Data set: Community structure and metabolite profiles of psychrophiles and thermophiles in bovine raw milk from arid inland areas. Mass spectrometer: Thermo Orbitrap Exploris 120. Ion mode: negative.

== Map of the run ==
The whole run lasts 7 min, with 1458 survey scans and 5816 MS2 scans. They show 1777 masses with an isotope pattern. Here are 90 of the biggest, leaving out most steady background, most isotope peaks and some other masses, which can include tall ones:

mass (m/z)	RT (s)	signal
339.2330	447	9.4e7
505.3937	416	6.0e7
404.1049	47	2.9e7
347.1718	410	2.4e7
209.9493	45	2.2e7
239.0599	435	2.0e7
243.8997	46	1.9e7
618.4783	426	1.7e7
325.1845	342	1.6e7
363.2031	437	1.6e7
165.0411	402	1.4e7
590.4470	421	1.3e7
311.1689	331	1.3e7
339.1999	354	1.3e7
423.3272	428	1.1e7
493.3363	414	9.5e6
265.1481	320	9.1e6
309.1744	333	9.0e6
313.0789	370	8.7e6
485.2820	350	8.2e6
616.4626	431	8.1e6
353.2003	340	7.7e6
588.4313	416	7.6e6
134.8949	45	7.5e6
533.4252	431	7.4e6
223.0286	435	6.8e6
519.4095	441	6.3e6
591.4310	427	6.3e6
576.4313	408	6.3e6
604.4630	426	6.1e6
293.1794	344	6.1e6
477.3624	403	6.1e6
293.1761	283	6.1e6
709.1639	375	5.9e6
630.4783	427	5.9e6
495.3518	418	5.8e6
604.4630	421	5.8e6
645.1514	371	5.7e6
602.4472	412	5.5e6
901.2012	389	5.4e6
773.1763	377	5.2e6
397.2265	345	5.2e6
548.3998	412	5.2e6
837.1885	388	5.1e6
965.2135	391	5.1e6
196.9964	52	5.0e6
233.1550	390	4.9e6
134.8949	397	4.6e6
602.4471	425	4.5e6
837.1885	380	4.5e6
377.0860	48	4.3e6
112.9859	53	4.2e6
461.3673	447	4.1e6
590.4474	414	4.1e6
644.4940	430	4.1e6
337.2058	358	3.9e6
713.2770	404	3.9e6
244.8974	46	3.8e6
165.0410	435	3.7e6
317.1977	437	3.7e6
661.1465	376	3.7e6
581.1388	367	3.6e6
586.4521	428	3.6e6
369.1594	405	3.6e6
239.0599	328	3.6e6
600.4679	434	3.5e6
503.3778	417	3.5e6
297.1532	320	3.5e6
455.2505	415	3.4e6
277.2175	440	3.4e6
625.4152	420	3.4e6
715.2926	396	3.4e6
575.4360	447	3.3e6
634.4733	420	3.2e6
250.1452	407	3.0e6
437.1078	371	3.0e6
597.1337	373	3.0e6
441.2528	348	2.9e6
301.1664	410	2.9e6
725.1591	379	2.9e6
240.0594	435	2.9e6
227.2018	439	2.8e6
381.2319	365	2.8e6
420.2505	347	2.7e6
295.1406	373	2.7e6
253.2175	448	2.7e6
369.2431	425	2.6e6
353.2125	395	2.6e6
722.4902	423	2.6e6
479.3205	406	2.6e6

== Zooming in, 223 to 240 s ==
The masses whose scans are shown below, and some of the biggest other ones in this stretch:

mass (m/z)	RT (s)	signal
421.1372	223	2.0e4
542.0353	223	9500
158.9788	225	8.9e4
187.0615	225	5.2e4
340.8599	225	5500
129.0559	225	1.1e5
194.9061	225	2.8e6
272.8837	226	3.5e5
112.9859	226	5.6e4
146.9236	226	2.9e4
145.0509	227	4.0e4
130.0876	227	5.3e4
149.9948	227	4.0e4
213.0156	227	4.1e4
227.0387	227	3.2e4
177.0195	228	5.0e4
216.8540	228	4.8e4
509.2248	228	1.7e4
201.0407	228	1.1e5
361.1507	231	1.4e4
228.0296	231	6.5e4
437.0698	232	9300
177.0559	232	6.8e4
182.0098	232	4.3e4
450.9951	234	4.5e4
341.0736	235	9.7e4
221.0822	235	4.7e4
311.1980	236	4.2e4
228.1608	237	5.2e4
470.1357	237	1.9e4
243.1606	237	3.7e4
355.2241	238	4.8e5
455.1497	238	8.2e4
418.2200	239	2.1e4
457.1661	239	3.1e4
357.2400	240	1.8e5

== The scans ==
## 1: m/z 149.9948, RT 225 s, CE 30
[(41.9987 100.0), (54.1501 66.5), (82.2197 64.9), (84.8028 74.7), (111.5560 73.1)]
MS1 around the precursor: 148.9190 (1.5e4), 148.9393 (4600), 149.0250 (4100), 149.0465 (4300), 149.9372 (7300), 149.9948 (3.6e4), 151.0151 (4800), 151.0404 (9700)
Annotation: Tentative composition C5N3O3-. This scan alone may not settle the call. Much of the strong signal is not assigned to this ion.

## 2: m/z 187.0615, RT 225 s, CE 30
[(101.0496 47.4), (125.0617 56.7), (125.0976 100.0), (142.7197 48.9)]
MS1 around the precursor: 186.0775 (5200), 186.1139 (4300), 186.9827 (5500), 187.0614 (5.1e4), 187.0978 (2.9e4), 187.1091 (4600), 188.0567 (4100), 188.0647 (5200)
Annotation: Tentative composition C8H11O5-. Much of the strong signal is not assigned to this ion.

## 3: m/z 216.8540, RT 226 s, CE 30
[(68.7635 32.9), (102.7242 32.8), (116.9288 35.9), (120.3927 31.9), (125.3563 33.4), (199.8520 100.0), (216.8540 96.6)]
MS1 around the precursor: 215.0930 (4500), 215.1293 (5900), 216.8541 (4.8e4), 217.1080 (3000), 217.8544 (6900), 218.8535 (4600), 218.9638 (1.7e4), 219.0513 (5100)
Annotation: Likely inorganic or metal-containing ion. Confidence 0.80.

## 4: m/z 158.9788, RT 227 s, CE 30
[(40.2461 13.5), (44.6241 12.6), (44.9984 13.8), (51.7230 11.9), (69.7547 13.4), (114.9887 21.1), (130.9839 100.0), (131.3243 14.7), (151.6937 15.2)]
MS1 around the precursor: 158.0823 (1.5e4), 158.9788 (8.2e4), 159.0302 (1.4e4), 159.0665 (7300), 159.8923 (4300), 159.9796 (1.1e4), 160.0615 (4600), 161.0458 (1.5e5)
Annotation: Reads as magnesium adduct ion (MgC3H3O6-). Confidence 0.86.

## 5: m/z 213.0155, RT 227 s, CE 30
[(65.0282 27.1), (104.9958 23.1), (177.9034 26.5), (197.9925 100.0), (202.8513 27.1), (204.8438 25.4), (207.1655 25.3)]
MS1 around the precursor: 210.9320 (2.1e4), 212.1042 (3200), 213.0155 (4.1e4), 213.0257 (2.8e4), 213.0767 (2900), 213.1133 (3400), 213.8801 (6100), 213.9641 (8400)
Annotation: Formula candidates: C7H5N2O6-, score 0.17.

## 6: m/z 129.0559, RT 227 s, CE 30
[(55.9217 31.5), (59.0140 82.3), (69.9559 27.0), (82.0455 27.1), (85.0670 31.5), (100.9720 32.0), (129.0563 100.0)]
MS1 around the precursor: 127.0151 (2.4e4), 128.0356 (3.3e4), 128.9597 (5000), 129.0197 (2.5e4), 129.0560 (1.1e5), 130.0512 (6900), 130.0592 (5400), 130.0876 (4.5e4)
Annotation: Composition C6H9O3-; not identified further.

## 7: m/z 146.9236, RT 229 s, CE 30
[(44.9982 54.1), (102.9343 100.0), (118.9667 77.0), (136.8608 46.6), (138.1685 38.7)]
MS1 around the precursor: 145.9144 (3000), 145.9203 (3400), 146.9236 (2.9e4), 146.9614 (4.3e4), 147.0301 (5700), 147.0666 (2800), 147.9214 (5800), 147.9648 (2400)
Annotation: Likely inorganic or metal-containing ion. Confidence 0.65. The spectrum may be mixed.

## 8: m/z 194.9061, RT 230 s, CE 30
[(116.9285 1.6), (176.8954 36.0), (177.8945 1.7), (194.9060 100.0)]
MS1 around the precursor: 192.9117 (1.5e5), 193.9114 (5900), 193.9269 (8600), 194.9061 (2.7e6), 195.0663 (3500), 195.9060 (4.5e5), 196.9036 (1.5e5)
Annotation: Likely inorganic or metal-containing ion. Confidence 0.80.

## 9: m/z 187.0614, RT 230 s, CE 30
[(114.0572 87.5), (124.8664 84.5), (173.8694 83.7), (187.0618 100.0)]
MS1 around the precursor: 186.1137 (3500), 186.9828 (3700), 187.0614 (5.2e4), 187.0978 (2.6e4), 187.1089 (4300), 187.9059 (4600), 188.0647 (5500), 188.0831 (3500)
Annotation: Tentative composition C8H11O5-. This scan alone may not settle the call. Much of the strong signal is not assigned to this ion.

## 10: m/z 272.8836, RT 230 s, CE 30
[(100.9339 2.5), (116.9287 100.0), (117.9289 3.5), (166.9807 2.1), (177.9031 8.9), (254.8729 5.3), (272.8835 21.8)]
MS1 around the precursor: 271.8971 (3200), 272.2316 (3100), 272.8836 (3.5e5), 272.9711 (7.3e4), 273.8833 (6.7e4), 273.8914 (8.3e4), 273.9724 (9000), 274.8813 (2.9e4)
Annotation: Likely inorganic or metal-containing ion. Confidence 0.80.

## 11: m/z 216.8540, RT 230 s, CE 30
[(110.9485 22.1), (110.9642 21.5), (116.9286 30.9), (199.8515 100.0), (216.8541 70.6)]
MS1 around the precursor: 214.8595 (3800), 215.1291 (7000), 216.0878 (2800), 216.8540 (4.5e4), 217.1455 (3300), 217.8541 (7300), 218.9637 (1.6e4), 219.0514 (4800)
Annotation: Likely inorganic or metal-containing ion. Confidence 0.65.

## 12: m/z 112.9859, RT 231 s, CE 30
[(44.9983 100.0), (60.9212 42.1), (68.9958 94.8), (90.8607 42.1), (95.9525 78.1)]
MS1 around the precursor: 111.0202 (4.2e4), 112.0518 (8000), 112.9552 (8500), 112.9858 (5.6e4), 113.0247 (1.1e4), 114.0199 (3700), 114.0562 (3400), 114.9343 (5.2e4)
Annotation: Ion C2F3O2-, likely [M-H]- of C2HF3O2; structure open. Much of the strong signal is not assigned to this ion.

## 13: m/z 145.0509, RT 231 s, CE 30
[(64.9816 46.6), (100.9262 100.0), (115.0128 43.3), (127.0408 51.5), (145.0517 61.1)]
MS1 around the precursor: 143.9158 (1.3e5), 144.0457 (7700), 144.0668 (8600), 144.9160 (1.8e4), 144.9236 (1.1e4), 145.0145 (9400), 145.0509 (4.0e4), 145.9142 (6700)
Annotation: Composition C6H9O4-; not identified further. Much of the strong signal is not assigned to this ion.

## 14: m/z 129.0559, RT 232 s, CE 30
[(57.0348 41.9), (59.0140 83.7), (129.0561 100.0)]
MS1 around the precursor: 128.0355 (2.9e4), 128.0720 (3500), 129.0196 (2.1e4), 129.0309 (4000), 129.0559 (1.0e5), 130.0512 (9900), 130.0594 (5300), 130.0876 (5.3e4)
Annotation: Ion C6H9O3-, likely [M-H]- of C6H10O3; structure open. Confidence 0.90.
Peak formulas, by exact mass:
57.0348 = C3H5O- (C3H4O2 lost)
59.0140 = C2H3O2- (C4H6O lost)
129.0561 = C6H9O3- (precursor)
Possible structures for C6H10O3 [M-H]- (probability):
4-Acetylbutyric acid, CC(=O)CCCC(=O)O: 0.13
2-hydroxy-5-oxohexanal, CC(=O)CCC(O)C=O: 0.07
6-hydroxyhexane-2,4-dione, CC(=O)CC(=O)CCO: 0.04
none of these: 0.76

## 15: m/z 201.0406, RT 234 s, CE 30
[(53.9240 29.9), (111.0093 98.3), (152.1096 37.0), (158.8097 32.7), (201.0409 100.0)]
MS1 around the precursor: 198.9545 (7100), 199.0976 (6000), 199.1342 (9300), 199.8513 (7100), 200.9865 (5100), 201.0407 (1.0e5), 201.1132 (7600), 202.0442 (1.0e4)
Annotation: Ion C8H9O6-, likely [M-H]- of C8H10O6; structure open.

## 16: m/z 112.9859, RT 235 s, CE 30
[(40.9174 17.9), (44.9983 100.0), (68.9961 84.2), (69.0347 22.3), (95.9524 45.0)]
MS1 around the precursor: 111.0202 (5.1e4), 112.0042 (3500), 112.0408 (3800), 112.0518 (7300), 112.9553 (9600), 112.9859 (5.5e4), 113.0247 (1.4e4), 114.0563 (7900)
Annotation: Tentative composition C2F3O2-. Much of the strong signal is not assigned to this ion.

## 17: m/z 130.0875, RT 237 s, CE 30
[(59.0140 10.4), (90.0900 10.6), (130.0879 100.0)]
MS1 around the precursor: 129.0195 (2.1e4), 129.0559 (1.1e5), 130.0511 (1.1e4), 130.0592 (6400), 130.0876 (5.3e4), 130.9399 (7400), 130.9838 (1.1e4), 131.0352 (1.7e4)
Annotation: Composition C6H12NO2-; not identified further. This scan alone may not settle the call.

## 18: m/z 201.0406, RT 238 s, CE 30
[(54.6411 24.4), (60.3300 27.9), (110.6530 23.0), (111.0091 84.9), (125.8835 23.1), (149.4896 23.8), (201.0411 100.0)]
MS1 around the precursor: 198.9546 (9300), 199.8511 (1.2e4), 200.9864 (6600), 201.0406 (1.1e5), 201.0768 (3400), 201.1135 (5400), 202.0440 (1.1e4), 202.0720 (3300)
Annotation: Composition C8H9O6-; not identified further. This scan alone may not settle the call.

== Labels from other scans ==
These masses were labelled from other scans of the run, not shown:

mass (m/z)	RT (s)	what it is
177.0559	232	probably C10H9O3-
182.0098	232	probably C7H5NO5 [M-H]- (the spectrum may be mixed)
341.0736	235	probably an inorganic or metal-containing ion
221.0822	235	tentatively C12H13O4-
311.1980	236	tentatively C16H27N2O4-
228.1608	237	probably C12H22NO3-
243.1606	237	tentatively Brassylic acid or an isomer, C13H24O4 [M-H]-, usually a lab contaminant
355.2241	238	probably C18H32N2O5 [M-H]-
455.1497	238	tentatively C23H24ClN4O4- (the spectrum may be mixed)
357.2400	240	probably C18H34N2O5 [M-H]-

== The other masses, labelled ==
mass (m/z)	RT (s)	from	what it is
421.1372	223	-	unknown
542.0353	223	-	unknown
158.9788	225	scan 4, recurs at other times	probably a magnesium adduct ion (perhaps background, or a peak's tail)
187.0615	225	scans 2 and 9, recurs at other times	tentatively C8H11O5- (the spectrum may be mixed) (perhaps background, or a peak's tail)
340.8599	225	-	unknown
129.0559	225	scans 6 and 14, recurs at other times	probably C6H10O3 [M-H]- (perhaps background, or a peak's tail)
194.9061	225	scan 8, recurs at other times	probably an inorganic or metal-containing ion (perhaps background, or a peak's tail)
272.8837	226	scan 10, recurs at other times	probably an inorganic or metal-containing ion (perhaps background, or a peak's tail)
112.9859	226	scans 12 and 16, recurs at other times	probably C2HF3O2 [M-H]- (the spectrum may be mixed) (perhaps background, or a peak's tail)
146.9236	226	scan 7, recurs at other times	probably an inorganic or metal-containing ion (perhaps background, or a peak's tail)
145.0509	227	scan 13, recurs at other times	probably C6H9O4- (the spectrum may be mixed) (perhaps background, or a peak's tail)
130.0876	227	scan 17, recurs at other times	probably C6H12NO2- (perhaps background, or a peak's tail)
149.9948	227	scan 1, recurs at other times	tentatively C5N3O3- (the spectrum may be mixed) (perhaps background, or a peak's tail)
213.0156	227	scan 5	unknown
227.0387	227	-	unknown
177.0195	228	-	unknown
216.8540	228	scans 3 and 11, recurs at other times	probably an inorganic or metal-containing ion (perhaps background, or a peak's tail)
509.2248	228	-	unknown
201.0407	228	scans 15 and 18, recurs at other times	probably C8H10O6 [M-H]- (perhaps background, or a peak's tail)
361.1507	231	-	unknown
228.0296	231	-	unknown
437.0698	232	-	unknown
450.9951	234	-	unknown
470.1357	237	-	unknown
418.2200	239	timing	probably [M+NO3]- of the molecule that gives 355.2241 (C18H32N2O5)
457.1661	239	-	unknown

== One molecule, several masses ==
- At 238 s, 2 masses probably come from one molecule, C18H32N2O5: 355.2241 [M-H]- and 418.2200 [M+NO3]-.